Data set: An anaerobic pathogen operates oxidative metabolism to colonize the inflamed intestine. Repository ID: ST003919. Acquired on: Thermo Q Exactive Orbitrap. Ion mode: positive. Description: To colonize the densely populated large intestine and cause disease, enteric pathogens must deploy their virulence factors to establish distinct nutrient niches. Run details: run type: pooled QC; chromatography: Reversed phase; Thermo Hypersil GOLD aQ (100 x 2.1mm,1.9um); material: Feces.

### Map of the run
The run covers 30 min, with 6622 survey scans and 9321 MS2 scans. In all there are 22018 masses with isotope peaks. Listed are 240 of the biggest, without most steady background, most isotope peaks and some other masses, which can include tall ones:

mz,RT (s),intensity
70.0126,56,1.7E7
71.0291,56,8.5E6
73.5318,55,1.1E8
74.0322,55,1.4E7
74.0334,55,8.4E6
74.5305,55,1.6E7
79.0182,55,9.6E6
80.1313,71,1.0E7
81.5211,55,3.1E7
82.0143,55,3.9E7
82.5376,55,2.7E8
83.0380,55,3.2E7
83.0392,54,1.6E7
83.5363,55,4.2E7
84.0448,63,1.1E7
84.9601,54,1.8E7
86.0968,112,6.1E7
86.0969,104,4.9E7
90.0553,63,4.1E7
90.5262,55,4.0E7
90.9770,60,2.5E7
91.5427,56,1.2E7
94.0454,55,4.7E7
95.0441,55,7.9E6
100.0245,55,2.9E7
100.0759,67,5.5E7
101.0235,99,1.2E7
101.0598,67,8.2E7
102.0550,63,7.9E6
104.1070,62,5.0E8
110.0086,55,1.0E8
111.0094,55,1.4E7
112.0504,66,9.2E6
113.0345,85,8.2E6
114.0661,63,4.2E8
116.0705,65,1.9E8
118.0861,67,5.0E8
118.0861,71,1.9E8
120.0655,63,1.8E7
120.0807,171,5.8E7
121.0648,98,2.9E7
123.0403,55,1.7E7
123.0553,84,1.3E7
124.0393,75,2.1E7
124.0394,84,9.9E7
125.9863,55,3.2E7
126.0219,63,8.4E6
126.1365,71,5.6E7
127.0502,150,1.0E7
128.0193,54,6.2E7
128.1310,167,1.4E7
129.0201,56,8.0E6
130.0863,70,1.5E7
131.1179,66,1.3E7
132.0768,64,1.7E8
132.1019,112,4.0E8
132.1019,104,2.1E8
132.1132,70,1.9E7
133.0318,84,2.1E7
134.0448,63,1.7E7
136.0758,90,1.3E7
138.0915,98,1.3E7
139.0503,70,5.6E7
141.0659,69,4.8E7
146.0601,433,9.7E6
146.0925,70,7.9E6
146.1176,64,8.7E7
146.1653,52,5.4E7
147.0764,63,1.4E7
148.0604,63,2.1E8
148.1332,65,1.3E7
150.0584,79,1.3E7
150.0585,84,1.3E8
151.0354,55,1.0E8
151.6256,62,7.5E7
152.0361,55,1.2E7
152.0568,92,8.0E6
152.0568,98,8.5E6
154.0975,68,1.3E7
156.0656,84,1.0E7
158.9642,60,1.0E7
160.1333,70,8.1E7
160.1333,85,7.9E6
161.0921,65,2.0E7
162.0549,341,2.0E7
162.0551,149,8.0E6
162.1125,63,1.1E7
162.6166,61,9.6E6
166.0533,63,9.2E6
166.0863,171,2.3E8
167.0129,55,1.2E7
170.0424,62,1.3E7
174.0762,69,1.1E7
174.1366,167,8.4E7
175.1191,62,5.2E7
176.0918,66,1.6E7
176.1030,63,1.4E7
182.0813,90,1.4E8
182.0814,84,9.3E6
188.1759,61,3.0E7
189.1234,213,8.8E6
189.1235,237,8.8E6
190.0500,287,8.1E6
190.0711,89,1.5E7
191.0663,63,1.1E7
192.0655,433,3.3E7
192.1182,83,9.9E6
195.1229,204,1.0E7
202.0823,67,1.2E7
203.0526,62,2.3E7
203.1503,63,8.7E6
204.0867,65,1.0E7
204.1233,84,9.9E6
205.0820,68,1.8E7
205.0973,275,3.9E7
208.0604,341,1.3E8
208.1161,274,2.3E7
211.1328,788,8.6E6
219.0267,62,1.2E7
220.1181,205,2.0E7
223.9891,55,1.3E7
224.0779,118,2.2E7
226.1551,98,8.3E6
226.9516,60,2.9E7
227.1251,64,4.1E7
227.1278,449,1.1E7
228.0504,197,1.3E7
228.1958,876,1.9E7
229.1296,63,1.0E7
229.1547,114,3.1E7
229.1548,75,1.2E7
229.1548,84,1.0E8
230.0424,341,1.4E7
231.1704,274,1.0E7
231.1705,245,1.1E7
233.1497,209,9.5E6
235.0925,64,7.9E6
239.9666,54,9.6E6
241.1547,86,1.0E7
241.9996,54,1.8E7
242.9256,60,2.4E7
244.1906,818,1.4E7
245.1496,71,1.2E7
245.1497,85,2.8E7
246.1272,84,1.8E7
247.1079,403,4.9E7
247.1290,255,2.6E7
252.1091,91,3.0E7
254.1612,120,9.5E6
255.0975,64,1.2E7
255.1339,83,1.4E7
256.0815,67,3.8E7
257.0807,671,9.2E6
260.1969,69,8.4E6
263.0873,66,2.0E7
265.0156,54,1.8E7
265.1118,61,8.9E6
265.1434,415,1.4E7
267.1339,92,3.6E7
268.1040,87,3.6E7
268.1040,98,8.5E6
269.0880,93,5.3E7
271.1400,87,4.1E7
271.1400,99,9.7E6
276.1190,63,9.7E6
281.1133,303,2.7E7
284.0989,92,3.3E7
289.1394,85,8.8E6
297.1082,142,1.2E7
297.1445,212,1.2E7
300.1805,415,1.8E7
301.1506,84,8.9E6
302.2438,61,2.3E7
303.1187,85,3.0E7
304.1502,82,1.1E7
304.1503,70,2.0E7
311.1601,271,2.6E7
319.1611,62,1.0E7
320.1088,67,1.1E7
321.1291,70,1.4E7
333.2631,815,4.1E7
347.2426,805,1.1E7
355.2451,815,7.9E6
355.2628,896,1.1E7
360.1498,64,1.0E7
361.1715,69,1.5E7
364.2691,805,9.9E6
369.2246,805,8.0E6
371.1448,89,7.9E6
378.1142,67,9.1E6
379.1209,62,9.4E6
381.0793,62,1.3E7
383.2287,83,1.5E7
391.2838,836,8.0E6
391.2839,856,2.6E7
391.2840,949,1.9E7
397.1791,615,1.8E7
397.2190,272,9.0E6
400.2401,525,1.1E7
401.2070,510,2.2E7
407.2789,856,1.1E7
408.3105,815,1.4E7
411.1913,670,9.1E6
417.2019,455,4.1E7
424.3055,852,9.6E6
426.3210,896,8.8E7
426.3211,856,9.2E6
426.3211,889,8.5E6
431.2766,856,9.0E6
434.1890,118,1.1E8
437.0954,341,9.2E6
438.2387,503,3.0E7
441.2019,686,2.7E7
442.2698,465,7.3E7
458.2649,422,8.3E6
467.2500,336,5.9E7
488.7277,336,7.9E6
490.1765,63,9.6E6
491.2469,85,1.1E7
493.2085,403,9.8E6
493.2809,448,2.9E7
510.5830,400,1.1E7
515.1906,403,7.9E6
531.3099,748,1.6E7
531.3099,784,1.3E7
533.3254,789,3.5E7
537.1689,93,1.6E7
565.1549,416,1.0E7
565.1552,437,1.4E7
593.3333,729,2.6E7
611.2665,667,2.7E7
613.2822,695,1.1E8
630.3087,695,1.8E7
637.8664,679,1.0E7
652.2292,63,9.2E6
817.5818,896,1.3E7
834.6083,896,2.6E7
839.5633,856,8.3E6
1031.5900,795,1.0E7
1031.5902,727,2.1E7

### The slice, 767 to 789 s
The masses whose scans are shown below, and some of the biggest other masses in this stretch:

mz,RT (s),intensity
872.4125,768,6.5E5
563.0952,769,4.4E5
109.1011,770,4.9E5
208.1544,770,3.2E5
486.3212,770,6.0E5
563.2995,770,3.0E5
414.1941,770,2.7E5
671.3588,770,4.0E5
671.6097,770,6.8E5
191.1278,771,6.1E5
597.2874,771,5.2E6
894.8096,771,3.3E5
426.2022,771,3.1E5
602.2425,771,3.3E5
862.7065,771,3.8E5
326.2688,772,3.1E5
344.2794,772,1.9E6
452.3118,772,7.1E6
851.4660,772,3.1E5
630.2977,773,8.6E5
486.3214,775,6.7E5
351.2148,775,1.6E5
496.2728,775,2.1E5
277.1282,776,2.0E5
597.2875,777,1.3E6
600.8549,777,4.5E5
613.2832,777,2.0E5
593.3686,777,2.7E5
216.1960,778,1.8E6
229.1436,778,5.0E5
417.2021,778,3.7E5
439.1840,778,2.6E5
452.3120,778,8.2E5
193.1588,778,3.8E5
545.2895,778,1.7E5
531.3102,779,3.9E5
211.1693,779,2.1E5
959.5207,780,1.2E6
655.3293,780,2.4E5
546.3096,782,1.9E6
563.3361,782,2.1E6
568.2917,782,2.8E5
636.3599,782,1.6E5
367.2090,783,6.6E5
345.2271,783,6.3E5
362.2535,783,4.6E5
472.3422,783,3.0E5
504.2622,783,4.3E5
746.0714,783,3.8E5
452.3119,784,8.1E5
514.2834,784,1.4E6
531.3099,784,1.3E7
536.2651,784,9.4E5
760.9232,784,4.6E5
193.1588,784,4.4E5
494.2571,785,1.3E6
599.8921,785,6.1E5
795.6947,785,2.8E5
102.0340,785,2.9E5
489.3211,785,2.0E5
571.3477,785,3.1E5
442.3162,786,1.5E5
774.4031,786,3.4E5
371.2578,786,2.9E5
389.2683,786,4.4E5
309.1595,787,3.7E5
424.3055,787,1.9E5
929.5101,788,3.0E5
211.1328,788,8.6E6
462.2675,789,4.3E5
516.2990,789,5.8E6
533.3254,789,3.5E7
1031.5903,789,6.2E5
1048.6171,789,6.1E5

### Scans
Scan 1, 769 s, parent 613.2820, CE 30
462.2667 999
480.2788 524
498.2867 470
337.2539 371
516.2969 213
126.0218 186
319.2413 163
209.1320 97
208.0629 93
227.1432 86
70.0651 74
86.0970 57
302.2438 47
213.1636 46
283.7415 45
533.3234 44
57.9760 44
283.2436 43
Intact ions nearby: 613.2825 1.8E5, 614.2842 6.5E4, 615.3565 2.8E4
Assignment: Ion formula C26H49N2O10S2+; adduct and structure open.

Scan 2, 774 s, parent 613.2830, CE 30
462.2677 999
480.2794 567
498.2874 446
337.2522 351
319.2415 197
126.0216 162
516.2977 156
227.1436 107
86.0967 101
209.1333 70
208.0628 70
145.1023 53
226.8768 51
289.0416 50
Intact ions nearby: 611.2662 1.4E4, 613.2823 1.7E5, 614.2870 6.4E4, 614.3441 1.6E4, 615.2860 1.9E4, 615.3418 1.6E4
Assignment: Ion formula C26H49N2O10S2+; adduct and structure open. (p = 0.93).
Fragment ions:
  m/z 516.2977 C26H46NO7S+ (loss of H3NO3S)
  m/z 480.2794 C22H42NO10+ (loss of C4H7NS2)
  m/z 289.0416 C8H17O7S2+
  m/z 227.1436 C16H19O+
  m/z 209.1333 C16H17+
  m/z 126.0216 C2H8NO3S+
  m/z 86.0967 C5H12N+

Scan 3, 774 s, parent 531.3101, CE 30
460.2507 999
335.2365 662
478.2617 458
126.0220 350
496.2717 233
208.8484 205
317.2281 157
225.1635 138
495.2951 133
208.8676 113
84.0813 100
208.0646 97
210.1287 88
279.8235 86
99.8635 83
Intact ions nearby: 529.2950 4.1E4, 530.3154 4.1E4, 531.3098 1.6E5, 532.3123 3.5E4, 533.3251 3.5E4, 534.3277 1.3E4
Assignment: Tentatively CC(CCC(=O)NCCS(=O)(=O)O)C1CCC2C3C(O)CC4CC(=O)CCC4(C)C3CC(O)C12C or a related isomer (C26H43NO7S, [M+NH4]+). (p = 0.63).
Fragment ions:
  m/z 496.2717 C26H42NO6S+ (loss of H2O + NH3)
  m/z 478.2617 C26H40NO5S+ (loss of 2 H2O + NH3)
  m/z 460.2507 C26H38NO4S+
  m/z 225.1635 C17H21+
  m/z 210.1287 C15H16N+
  m/z 208.0646 C7H14NO4S+
  m/z 126.0220 C2H8NO3S+
  m/z 84.0813 C5H10N+

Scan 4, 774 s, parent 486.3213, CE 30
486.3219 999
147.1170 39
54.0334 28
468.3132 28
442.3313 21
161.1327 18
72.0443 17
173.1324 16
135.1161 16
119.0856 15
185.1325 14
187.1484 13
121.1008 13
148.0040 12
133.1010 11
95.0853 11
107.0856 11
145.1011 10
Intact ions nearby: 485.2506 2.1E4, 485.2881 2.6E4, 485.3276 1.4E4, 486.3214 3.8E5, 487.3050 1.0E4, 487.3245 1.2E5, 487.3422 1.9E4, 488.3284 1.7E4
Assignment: C29H44NO5+; most likely C29H43NO5 as [M+H]+. No structure assigned. (p = 0.76).
Fragment ions:
  m/z 486.3219 C29H44NO5+ precursor
  m/z 442.3313 C28H44NO3+ (loss of CO2)
  m/z 187.1484 C14H19+
  m/z 185.1325 C14H17+
  m/z 173.1324 C13H17+
  m/z 161.1327 C12H17+
  m/z 147.1170 C11H15+
  m/z 145.1011 C11H13+
  m/z 135.1161 C10H15+
  m/z 133.1010 C10H13+
  m/z 121.1008 C9H13+
  m/z 119.0856 C9H11+
  m/z 107.0856 C8H11+
  m/z 95.0853 C7H11+
  m/z 72.0443 C3H6NO+
  m/z 54.0334 C3H4N+

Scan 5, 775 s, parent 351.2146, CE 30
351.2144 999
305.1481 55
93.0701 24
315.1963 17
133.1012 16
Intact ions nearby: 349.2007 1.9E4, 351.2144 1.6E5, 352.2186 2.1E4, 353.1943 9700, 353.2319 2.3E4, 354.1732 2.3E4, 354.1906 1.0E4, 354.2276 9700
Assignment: Ion formula C18H32NaO5+; adduct and structure open. Another ion of the same compound would help confirm this.

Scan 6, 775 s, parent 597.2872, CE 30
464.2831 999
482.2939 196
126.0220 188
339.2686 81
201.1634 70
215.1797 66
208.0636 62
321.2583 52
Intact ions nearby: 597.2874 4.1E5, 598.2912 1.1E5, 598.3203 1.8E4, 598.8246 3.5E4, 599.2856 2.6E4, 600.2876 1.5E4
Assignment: Ion formula C26H49N2O9S2+; adduct and structure open.

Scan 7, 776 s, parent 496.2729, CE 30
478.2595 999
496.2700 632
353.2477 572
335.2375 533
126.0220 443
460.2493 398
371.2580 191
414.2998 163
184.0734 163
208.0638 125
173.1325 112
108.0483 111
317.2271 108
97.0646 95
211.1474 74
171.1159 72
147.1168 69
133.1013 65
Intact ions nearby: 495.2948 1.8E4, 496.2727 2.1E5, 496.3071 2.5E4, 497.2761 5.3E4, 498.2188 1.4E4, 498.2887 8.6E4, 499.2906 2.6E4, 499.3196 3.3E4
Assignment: By mass alone: 173.1325 C13H17+, 147.1168 C11H15+, 133.1013 C10H13+, 97.0646 C6H9O+.

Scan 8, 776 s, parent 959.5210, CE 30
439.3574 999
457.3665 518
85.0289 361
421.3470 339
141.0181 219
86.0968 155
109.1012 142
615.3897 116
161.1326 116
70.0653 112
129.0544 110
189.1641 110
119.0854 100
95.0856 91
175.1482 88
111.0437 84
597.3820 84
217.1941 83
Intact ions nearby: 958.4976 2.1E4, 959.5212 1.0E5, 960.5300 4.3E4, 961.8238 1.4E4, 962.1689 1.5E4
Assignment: By mass alone: 161.1326 C12H17+, 129.0544 C6H9O3+, 119.0854 C9H11+, 111.0437 C6H7O2+, 109.1012 C8H13+, 95.0856 C7H11+, 86.0968 C5H12N+, 85.0289 C4H5O2+, 70.0653 C4H8N+. Often a marker: 86.0968 (leucine or isoleucine immonium); isomers are possible.

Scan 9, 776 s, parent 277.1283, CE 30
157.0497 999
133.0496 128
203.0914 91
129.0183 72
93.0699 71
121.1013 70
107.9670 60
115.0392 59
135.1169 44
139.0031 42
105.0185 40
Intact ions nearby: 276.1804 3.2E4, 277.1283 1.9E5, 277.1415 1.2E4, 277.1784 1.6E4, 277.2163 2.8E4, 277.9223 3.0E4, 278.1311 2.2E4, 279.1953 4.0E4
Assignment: [M+H]+ of C12H20O7, probably Triethyl citrate, CCOC(=O)CC(O)(CC(=O)OCC)C(=O)OCC. (p = 0.89). Likely class: Carboxylic acids and derivatives.
Fragment ions:
  m/z 203.0914 C9H15O5+ (loss of C3H6O2)
  m/z 157.0497 C7H9O4+ (loss of C5H12O3)
  m/z 135.1169 C10H15+ (loss of C2H6O7)
  m/z 133.0496 C5H9O4+ (loss of C7H12O3)
  m/z 129.0183 C5H5O4+ (loss of C7H16O3)
  m/z 121.1013 C9H13+ (loss of C3H8O7)
  m/z 115.0392 C5H7O3+ (loss of C7H14O4)
  m/z 105.0185 C3H5O4+ (loss of C9H16O3)
  m/z 93.0699 C7H9+ (loss of C5H12O7)
Possible structures for C12H20O7 [M+H]+ (probability):
  89% Triethyl citrate, CCOC(=O)CC(O)(CC(=O)OCC)C(=O)OCC
  11% not listed

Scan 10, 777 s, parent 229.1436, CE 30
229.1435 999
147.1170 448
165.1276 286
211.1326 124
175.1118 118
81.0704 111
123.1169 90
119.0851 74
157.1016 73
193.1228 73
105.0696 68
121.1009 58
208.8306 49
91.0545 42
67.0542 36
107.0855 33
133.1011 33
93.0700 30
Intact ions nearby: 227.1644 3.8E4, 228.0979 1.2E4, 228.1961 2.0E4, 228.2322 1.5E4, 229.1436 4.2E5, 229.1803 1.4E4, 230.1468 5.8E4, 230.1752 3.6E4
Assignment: Likely the lipid FA 12:2;O2 (C12H20O4, [M+H]+). (p = 0.74).
Fragment ions:
  m/z 229.1435 C12H21O4+ precursor
  m/z 211.1326 C12H19O3+ (loss of H2O)
  m/z 193.1228 C12H17O2+ (loss of 2 H2O)
  m/z 175.1118 C12H15O+ (loss of 3 H2O)
  m/z 165.1276 C11H17O+ (loss of CH2O2 + H2O)
  m/z 157.1016 C12H13+
  m/z 147.1170 C11H15+
  m/z 133.1011 C10H13+
  m/z 123.1169 C9H15+ (loss of C3H6O4)
  m/z 121.1009 C9H13+ (loss of C3H8O4)
  m/z 119.0851 C9H11+
  m/z 107.0855 C8H11+ (loss of C4H10O4)
  m/z 105.0696 C8H9+
  m/z 93.0700 C7H9+ (loss of C5H12O4)
  m/z 91.0545 C7H7+
  m/z 81.0704 C6H9+ (loss of C6H12O4)
  m/z 67.0542 C5H7+ (loss of C7H14O4)

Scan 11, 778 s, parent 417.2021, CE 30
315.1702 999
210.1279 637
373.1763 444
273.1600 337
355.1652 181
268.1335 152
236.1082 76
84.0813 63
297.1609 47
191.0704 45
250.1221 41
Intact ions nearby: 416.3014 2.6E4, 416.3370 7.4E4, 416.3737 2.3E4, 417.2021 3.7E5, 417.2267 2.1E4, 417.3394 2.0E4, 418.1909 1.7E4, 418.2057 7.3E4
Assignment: Ion formula C22H29N2O6+; adduct and structure open. (p = 0.94).
Fragment ions:
  m/z 373.1763 C20H25N2O5+ (loss of C2H4O)
  m/z 355.1652 C20H23N2O4+ (loss of C2H6O2)
  m/z 315.1702 C18H23N2O3+ (loss of C4H6O3)
  m/z 297.1609 C18H21N2O2+ (loss of C4H8O4)
  m/z 273.1600 C16H21N2O2+ (loss of C6H8O4)
  m/z 268.1335 C17H18NO2+ (loss of C5H11NO4)
  m/z 250.1221 C17H16NO+ (loss of C5H13NO5)
  m/z 236.1082 C16H14NO+ (loss of C6H15NO5)
  m/z 210.1279 C15H16N+
  m/z 191.0704 C11H11O3+
  m/z 84.0813 C5H10N+

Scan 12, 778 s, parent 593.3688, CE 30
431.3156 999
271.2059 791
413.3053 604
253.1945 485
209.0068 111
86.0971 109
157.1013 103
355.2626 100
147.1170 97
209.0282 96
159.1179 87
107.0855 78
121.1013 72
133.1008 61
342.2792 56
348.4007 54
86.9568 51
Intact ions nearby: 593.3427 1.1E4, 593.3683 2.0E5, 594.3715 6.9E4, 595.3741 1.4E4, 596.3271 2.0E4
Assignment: Mass differences fit C6H10O5 to 431.3156, C6H12O6 to 413.3053. By mass alone: 157.1013 C12H13+, 147.1170 C11H15+, 133.1008 C10H13+, 121.1013 C9H13+, 107.0855 C8H11+.

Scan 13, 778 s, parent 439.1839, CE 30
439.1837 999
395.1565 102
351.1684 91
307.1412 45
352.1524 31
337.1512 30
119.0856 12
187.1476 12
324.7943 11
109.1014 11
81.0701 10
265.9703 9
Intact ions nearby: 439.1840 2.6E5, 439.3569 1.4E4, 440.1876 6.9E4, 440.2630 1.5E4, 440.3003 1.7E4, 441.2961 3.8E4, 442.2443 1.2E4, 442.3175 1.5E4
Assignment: Ion formula C22H28N2NaO6+; adduct and structure open. Another ion of the same compound would help confirm this. (p = 0.92).
Fragment ions:
  m/z 439.1837 C22H28N2NaO6+ precursor
  m/z 352.1524 C19H23NNaO4+ (loss of C3H5NO2)
  m/z 351.1684 C19H24N2NaO3+ (loss of C3H4O3)
  m/z 337.1512 C17H23NO6+•
  m/z 307.1412 C17H20N2NaO2+ (loss of C5H8O4)
  m/z 187.1476 C14H19+
  m/z 119.0856 C9H11+
  m/z 109.1014 C8H13+
  m/z 81.0701 C6H9+

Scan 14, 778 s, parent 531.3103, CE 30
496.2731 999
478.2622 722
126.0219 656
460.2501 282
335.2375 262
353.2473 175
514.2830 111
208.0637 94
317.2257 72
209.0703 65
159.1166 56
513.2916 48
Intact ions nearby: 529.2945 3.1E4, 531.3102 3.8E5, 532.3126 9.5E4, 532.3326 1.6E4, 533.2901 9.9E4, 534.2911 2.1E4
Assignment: C26H47N2O7S+; most likely C26H43NO7S as [M+NH4]+. No structure assigned. (p = 0.96).
Fragment ions:
  m/z 514.2830 C26H44NO7S+ (loss of NH3)
  m/z 496.2731 C26H42NO6S+ (loss of H2O + NH3)
  m/z 478.2622 C26H40NO5S+ (loss of 2 H2O + NH3)
  m/z 460.2501 C23H40O7S+•
  m/z 209.0703 C13H9N2O+
  m/z 208.0637 C7H14NO4S+
  m/z 159.1166 C12H15+
  m/z 126.0219 C2H8NO3S+
Possible structures for C26H43NO7S [M+NH4]+ (probability):
  14% CC(CCC(=O)NCCS(=O)(=O)O)C1CCC2C3C(=O)C(O)C4CC(O)CCC4(C)C3CCC12C (in silico)
  14% 7-oxo-taurodeoxycholate, CC(CCC(=O)NCCS(=O)(=O)O)C1CCC2C3C(=O)CC4CC(O)CCC4(C)C3CC(O)C12C
  72% not listed

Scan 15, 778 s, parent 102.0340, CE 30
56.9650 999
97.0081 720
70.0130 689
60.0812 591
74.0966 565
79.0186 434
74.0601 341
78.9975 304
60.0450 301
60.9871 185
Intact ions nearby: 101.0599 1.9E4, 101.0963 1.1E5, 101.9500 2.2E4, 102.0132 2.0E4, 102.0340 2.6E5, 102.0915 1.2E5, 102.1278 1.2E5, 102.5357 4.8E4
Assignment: No confident match or formula. The spectrum may be mixed.

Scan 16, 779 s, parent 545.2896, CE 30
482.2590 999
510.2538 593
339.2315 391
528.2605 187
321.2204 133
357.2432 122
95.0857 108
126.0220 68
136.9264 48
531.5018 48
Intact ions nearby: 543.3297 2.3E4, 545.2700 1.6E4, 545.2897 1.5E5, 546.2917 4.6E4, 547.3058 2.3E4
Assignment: Ion formula probably C26H45N2O8S+. Another ion of the same compound would help confirm this. (p = 0.73).
Fragment ions:
  m/z 510.2538 C26H40NO7S+ (loss of H2O + NH3)
  m/z 482.2590 C25H40NO6S+ (loss of CH5NO2)
  m/z 357.2432 C23H33O3+
  m/z 321.2204 C15H33N2O3S+
  m/z 126.0220 C2H8NO3S+
  m/z 95.0857 C7H11+

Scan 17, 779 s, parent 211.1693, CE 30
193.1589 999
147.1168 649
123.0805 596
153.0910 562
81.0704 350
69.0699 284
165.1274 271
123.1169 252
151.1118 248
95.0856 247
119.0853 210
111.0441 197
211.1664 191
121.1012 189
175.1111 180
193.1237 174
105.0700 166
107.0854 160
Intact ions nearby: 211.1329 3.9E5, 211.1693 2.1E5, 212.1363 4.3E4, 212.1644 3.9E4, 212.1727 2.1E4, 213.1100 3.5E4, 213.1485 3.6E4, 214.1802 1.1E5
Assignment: Ion formula C13H23O2+; adduct and structure open. (p = 1.00).
Fragment ions:
  m/z 193.1589 C13H21O+ (loss of H2O)
  m/z 165.1274 C11H17O+ (loss of C2H6O)
  m/z 153.0910 C9H13O2+ (loss of C4H10)
  m/z 151.1118 C10H15O+ (loss of C3H8O)
  m/z 147.1168 C11H15+
  m/z 123.1169 C9H15+ (loss of C4H8O2)
  m/z 123.0805 C8H11O+ (loss of C5H12O)
  m/z 121.1012 C9H13+ (loss of C4H10O2)
  m/z 111.0441 C6H7O2+ (loss of C7H16)
  m/z 107.0854 C8H11+ (loss of C5H12O2)
  m/z 105.0700 C8H9+
  m/z 95.0856 C7H11+ (loss of C6H12O2)
  m/z 81.0704 C6H9+ (loss of C7H14O2)
  m/z 69.0699 C5H9+ (loss of C8H14O2)

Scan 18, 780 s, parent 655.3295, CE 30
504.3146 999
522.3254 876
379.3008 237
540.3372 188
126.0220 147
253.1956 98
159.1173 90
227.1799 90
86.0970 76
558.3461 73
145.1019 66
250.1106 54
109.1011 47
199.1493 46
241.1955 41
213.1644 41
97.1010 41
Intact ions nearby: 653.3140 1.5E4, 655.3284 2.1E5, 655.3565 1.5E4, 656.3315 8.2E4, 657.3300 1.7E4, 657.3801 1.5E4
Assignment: C29H55N2O10S2+; most likely C29H51NO10S2 as [M+NH4]+. No structure assigned.

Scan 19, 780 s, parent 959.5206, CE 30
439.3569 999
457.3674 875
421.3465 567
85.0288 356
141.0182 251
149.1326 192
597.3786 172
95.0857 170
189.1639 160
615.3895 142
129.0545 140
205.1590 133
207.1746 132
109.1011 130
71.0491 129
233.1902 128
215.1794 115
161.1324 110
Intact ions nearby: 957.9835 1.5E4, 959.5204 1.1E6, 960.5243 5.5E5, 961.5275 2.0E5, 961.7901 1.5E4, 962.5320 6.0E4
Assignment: C48H79O19+; most likely C48H78O19 as [M+H]+. No structure assigned. (p = 0.98).
Fragment ions:
  m/z 615.3895 C36H55O8+
  m/z 597.3786 C36H53O7+
  m/z 457.3674 C30H49O3+
  m/z 439.3569 C30H47O2+
  m/z 421.3465 C30H45O+
  m/z 233.1902 C16H25O+
  m/z 215.1794 C16H23+
  m/z 207.1746 C14H23O+
  m/z 205.1590 C14H21O+
  m/z 189.1639 C14H21+
  m/z 161.1324 C12H17+
  m/z 149.1326 C11H17+
  m/z 141.0182 C6H5O4+
  m/z 129.0545 C6H9O3+
  m/z 109.1011 C8H13+
  m/z 95.0857 C7H11+
  m/z 85.0288 C4H5O2+
  m/z 71.0491 C4H7O+
Possible structures for C48H78O19 [M+H]+ (probability):
  20% CC1OC(OC2C(OC3C(OC4CCC5(C)C(CCC6(C)C5CC=C5C7CC(C)(CO)CC(O)C7(C)CCC56C)C4(C)CO)OC(C(=O)O)C(O)C3O)OC(CO)C(O)C2O)C(O)C(O)C1O
  10% soyasaponin A3, CC1OC(OC2C(OC3C(OC4CCC5(C)C(CCC6(C)C5CC=C5C7CC(C)(C)C(O)C(O)C7(C)CCC56C)C4(C)CO)OC(C(=O)O)C(O)C3O)OC(CO)C(O)C2O)C(O)C(O)C1O
  70% not listed

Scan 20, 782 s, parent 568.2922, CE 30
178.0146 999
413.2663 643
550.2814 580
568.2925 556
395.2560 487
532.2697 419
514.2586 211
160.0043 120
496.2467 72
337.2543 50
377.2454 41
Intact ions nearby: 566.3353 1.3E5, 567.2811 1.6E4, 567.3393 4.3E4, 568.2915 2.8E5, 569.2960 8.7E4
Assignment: Tentatively CC(CCC(=O)NC(CO)CS(=O)(=O)O)C1CCC2C3C(O)CC4CC(O)CCC4(C)C3CC(O)C12C (C27H47NO8S, [M+Na]+). (p = 0.70).
Fragment ions:
  m/z 568.2925 C27H47NNaO8S+ precursor
  m/z 550.2814 C27H45NNaO7S+ (loss of H2O)
  m/z 413.2663 C24H38NaO4+ (loss of C3H9NO4S)
  m/z 337.2543 C19H38NaOS+
  m/z 160.0043 C3H7NNaO3S+
Possible structures for C27H47NO8S [M+Na]+ (probability):
  70% CC(CCC(=O)NC(CO)CS(=O)(=O)O)C1CCC2C3C(O)CC4CC(O)CCC4(C)C3CC(O)C12C
  30% not listed

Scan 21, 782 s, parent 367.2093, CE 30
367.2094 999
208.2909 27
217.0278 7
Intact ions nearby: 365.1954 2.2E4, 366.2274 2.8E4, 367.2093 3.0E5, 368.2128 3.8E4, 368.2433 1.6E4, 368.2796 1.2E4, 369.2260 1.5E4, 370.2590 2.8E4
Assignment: Ion formula probably C18H32NaO6+. This scan alone may not settle the call.

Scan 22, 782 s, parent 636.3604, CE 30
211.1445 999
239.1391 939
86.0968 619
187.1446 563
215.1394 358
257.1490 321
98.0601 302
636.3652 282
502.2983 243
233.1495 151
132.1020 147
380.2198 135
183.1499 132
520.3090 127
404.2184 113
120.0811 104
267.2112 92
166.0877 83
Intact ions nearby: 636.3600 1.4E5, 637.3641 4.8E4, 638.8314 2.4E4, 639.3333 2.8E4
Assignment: By mass alone: 132.1020 C6H14NO2+, 120.0811 C8H10N+, 98.0601 C5H8NO+, 86.0968 C5H12N+. Often a marker: 86.0968 (leucine or isoleucine immonium); isomers are possible.

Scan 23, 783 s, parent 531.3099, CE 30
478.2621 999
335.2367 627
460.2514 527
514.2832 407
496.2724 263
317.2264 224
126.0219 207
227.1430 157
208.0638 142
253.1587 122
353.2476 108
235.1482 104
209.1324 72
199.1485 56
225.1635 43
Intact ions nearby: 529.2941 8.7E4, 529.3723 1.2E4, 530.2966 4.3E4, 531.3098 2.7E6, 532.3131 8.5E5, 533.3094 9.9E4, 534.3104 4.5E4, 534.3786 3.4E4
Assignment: C26H47N2O7S+; most likely C26H43NO7S as [M+NH4]+. No structure assigned. (p = 0.98).
Fragment ions:
  m/z 514.2832 C26H44NO7S+ (loss of NH3)
  m/z 496.2724 C26H42NO6S+ (loss of H2O + NH3)
  m/z 478.2621 C26H40NO5S+ (loss of 2 H2O + NH3)
  m/z 460.2514 C26H38NO4S+
  m/z 227.1430 C16H19O+
  m/z 225.1635 C17H21+
  m/z 208.0638 C7H14NO4S+
  m/z 199.1485 C15H19+
  m/z 126.0219 C2H8NO3S+

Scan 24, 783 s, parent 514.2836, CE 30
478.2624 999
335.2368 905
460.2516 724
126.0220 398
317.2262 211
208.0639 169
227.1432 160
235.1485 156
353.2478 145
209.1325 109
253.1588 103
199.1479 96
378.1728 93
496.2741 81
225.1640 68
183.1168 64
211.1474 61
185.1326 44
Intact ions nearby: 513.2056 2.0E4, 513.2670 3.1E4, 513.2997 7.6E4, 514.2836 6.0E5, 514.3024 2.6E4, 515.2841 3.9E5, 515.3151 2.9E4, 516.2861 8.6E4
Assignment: Appears at about the same time as scan 23, and together they fit one molecule, C26H43NO7S, as [M+NH4]+ there and [M+H]+ here. C26H43NO7S, [M+H]+, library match (level 2). SMILES CC(CCC(=O)NCCS(=O)(=O)O)C1CCC2C3C(O)CC4CC(=O)CCC4(C)C3CC(O)C12C Regioisomers cannot be ruled out by MS2.
Fragment ions:
  m/z 478.2624 C26H40NO5S+ (loss of 2 H2O)
  m/z 460.2516 C26H38NO4S+ (loss of 3 H2O)
  m/z 353.2478 C24H33O2+
  m/z 335.2368 C24H31O+
  m/z 317.2262 C24H29+
  m/z 253.1588 C18H21O+
  m/z 235.1485 C18H19+
  m/z 227.1432 C16H19O+
  m/z 225.1640 C17H21+
  m/z 211.1474 C16H19+
  m/z 209.1325 C16H17+
  m/z 208.0639 C7H14NO4S+ from *C(C)CCC(=O)NCCS(=O)(=O)O
  m/z 199.1479 C15H19+
  m/z 185.1326 C14H17+
  m/z 183.1168 C14H15+
  m/z 126.0220 C2H8NO3S+

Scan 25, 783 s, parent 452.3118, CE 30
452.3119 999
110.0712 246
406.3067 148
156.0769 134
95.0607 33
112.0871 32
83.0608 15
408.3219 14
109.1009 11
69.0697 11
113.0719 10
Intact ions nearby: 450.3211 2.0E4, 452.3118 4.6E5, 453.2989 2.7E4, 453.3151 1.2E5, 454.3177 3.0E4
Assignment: C24H42N3O5+; most likely C24H41N3O5 as [M+H]+. No structure assigned. (p = 0.91).
Fragment ions:
  m/z 452.3119 C24H42N3O5+ precursor
  m/z 408.3219 C23H42N3O3+ (loss of CO2)
  m/z 406.3067 C23H40N3O3+ (loss of CH2O2)
  m/z 156.0769 C6H10N3O2+
  m/z 113.0719 C5H9N2O+
  m/z 112.0871 C5H10N3+
  m/z 110.0712 C5H8N3+
  m/z 109.1009 C8H13+
  m/z 95.0607 C5H7N2+
  m/z 83.0608 C4H7N2+
  m/z 69.0697 C5H9+
Possible structures for C24H41N3O5 [M+H]+ (probability):
  9% O=C(O)CCCCCCCCCCCCCCCCC(=O)NC(Cc1cnc[nH]1)C(=O)O (in silico)
  5% O=C(CCCCCCCC1OC1CCCCCCCCO)NC(Cc1cnc[nH]1)C(=O)O (in silico)
  86% not listed

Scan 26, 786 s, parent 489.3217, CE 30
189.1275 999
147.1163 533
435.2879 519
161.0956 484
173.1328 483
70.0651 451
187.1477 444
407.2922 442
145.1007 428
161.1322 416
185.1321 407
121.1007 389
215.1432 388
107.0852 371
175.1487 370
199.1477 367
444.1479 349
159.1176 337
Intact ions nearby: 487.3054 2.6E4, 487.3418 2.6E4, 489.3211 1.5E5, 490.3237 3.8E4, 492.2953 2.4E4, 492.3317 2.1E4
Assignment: By mass alone: 173.1328 C13H17+, 161.1322 C12H17+, 107.0852 C8H11+, 70.0651 C4H8N+. Often a marker: 70.0651 (proline immonium); isomers are possible.

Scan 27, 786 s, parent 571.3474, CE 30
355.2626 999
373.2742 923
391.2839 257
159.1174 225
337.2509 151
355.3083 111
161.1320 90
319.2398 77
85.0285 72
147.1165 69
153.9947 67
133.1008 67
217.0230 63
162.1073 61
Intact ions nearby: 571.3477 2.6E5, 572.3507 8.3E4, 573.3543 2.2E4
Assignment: Ion formula probably C30H51O10+. This scan alone may not settle the call. (p = 0.73).
Fragment ions:
  m/z 391.2839 C24H39O4+ (loss of C6H12O6)
  m/z 373.2742 C24H37O3+ (loss of C6H14O7)
  m/z 161.1320 C12H17+
  m/z 159.1174 C12H15+
  m/z 147.1165 C11H15+
  m/z 133.1008 C10H13+
  m/z 85.0285 C4H5O2+
Possible structures for C30H50O10 [M+H]+ (probability):
  10% CC(CCC(=O)O)C1CCC2C3C(O)CC4CC(OC5OC(CO)C(O)C(O)C5O)CCC4(C)C3CC(O)C12C
  90% not listed

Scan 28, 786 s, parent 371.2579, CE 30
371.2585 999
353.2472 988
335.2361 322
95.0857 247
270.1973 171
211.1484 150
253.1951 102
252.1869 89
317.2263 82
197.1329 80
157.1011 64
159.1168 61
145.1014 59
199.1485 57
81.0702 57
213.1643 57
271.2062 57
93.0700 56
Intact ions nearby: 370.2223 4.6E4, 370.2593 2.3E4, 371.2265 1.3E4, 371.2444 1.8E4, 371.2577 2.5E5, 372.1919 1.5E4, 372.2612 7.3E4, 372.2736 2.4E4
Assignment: Ion formula C24H35O3+; adduct and structure open. Possibly formed in the source. (p = 1.00).
Fragment ions:
  m/z 371.2585 C24H35O3+ precursor
  m/z 353.2472 C24H33O2+ (loss of H2O)
  m/z 335.2361 C24H31O+ (loss of 2 H2O)
  m/z 317.2263 C24H29+ (loss of 3 H2O)
  m/z 271.2062 C19H27O+ (loss of C5H8O2)
  m/z 270.1973 C19H26O+•
  m/z 253.1951 C19H25+ (loss of C5H10O3)
  m/z 213.1643 C16H21+ (loss of C8H14O3)
  m/z 211.1484 C16H19+ (loss of C8H16O3)
  m/z 199.1485 C15H19+ (loss of C9H16O3)
  m/z 197.1329 C15H17+ (loss of C9H18O3)
  m/z 159.1168 C12H15+
  m/z 157.1011 C12H13+
  m/z 145.1014 C11H13+
  m/z 95.0857 C7H11+
  m/z 93.0700 C7H9+
  m/z 81.0702 C6H9+

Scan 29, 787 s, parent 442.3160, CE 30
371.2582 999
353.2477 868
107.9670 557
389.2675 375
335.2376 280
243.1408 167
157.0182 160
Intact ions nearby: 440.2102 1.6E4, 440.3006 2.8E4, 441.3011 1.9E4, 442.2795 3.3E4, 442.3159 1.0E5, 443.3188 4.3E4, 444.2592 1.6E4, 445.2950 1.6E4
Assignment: Ion formula probably C24H44NO6+. Another ion of the same compound would help confirm this. (p = 0.81).
Fragment ions:
  m/z 371.2582 C24H35O3+
  m/z 353.2477 C24H33O2+

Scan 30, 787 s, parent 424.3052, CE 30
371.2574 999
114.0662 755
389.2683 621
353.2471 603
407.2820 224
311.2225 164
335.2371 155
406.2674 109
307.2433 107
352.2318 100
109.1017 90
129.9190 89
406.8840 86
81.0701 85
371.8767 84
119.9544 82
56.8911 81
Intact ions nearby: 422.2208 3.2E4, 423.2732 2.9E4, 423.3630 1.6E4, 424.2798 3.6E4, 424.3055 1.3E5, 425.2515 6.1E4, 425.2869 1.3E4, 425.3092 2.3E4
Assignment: Tentatively 3-alpha-7-beta-12-keto, CC(CCC(=O)O)C1CCC2C3C(O)CC4CC(O)CCC4(C)C3CC(=O)C12C or a related isomer (C24H38O5, [M+NH4]+). (p = 0.53). Likely class: Steroids and steroid derivatives.
Fragment ions:
  m/z 389.2683 C24H37O4+ (loss of H2O + NH3)
  m/z 371.2574 C24H35O3+ (loss of 2 H2O + NH3)
  m/z 353.2471 C24H33O2+
  m/z 335.2371 C24H31O+
  m/z 311.2225 C18H31O4+ (loss of C6H11NO)
  m/z 109.1017 C8H13+
  m/z 81.0701 C6H9+
Possible structures for C24H38O5 [M+NH4]+ (probability):
  35% 3-alpha-7-beta-12-keto, CC(CCC(=O)O)C1CCC2C3C(O)CC4CC(O)CCC4(C)C3CC(=O)C12C
  7% 3alpha,12beta-Dihydroxy-11-oxo-5beta-cholan-24-oic Acid, CC(CCC(=O)O)C1CCC2C3CCC4CC(O)CCC4(C)C3C(=O)C(O)C12C
  6% CC(CCC(=O)O)C1CCC2C3C(=O)C(O)C4CC(O)CCC4(C)C3CCC12C
  52% not listed

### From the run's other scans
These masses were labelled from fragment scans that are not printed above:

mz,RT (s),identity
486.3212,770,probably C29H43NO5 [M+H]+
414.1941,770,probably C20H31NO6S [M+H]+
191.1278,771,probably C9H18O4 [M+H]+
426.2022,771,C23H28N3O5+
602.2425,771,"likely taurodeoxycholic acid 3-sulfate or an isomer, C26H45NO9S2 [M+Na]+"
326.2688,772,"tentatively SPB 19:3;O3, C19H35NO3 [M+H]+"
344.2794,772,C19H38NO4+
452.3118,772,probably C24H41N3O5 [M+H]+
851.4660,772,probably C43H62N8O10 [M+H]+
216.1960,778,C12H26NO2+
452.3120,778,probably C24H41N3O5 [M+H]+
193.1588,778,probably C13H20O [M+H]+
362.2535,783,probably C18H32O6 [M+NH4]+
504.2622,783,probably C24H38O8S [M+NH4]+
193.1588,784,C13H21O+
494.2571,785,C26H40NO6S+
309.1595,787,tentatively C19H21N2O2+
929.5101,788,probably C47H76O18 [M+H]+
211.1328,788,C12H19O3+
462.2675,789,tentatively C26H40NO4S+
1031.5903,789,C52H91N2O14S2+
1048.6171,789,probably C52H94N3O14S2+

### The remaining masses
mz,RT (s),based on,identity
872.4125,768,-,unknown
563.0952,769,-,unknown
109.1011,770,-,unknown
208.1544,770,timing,probably [M+NH4]+ of the molecule that gives 191.1278 (C9H18O4)
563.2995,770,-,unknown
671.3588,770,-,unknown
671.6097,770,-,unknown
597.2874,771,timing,probably [M+NH4]+ of the molecule that gives 602.2425 (likely taurodeoxycholic acid 3-sulfate or an isomer)
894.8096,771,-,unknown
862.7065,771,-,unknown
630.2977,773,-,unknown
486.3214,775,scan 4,probably C29H43NO5 [M+H]+
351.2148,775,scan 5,probably C18H32NaO5+
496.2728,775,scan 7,unknown
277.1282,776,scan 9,"likely Triethyl citrate, C12H20O7 [M+H]+, usually a lab contaminant"
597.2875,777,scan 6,probably C26H49N2O9S2+
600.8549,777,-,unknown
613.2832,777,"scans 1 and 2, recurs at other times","probably C26H49N2O10S2+ (perhaps background, or a peak's tail)"
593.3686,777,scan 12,unknown
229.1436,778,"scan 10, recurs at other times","likely FA 12:2;O2, C12H20O4 [M+H]+ (perhaps background, or a peak's tail)"
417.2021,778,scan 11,C22H29N2O6+
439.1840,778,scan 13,probably C22H28N2NaO6+
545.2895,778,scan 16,tentatively C26H45N2O8S+
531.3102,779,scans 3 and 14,"tentatively CC(CCC(=O)NCCS(=O)(=O)O)C1CCC2C3C(O)CC4CC(=O)CCC4(C)C3CC(O)C12C or an isomer, C26H43NO7S [M+NH4]+"
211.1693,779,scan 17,C13H23O2+
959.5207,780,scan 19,probably C48H78O19 [M+H]+
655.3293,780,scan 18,probably C29H51NO10S2 [M+NH4]+
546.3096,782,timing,probably [M+H]+ of the molecule that gives 568.2917 (C27H47NO8S)
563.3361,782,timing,probably [M+NH4]+ of the molecule that gives 568.2917 (C27H47NO8S)
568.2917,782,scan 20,"tentatively CC(CCC(=O)NC(CO)CS(=O)(=O)O)C1CCC2C3C(O)CC4CC(O)CCC4(C)C3CC(O)C12C, C27H47NO8S [M+Na]+"
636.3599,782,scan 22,unknown
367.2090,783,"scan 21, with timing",probably [M+Na]+ of the molecule that gives 362.2535 (C18H32O6)
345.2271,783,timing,probably [M+H]+ of the molecule that gives 362.2535 (C18H32O6)
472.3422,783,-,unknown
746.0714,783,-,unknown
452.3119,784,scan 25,probably C24H41N3O5 [M+H]+
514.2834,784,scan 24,"putatively CC(CCC(=O)NCCS(=O)(=O)O)C1CCC2C3C(O)CC4CC(=O)CCC4(C)C3CC(O)C12C, C26H43NO7S [M+H]+"
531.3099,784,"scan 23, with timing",probably [M+NH4]+ of the molecule that gives 514.2834 (C26H43NO7S)
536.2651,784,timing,probably [M+Na]+ of the molecule that gives 514.2834 (C26H43NO7S)
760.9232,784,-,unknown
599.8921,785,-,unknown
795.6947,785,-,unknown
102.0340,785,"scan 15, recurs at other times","unknown (perhaps background, or a peak's tail)"
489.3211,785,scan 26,unknown
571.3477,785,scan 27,tentatively C30H51O10+
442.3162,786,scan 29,tentatively C24H44NO6+
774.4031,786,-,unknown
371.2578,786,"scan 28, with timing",probably [M+H-2H2O]+ of the molecule that gives 424.3055 (tentatively 3-alpha-7-beta-12-keto or an isomer)
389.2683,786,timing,probably [M+H-H2O]+ of the molecule that gives 424.3055 (tentatively 3-alpha-7-beta-12-keto or an isomer)
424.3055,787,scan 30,"tentatively 3-alpha-7-beta-12-keto or an isomer, C24H38O5 [M+NH4]+"
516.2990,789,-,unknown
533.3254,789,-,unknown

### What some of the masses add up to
- At 771 s, 2 masses probably come from one molecule, C9H18O4: 191.1278 [M+H]+ and 208.1544 [M+NH4]+.
- At 771 s, 2 masses probably come from one molecule, likely taurodeoxycholic acid 3-sulfate or an isomer (C26H45NO9S2): 602.2425 [M+Na]+ and 597.2874 [M+NH4]+.
- At 782 s, 3 masses probably come from one molecule, tentatively CC(CCC(=O)NC(CO)CS(=O)(=O)O)C1CCC2C3C(O)CC4CC(O)CCC4(C)C3CC(O)C12C (C27H47NO8S): 568.2917 [M+Na]+, 546.3096 [M+H]+ and 563.3361 [M+NH4]+.
- At 783 s, 3 masses probably come from one molecule, C18H32O6: 362.2535 [M+NH4]+, 345.2271 [M+H]+ and 367.2090 [M+Na]+.
- At 784 s, 3 masses probably come from one molecule, putatively CC(CCC(=O)NCCS(=O)(=O)O)C1CCC2C3C(O)CC4CC(=O)CCC4(C)C3CC(O)C12C (C26H43NO7S): 514.2834 [M+H]+, 536.2651 [M+Na]+ and 531.3099 [M+NH4]+.
- At 787 s, 3 masses probably come from one molecule, tentatively 3-alpha-7-beta-12-keto or an isomer (C24H38O5): 424.3055 [M+NH4]+, 389.2683 [M+H-H2O]+ and 371.2578 [M+H-2H2O]+.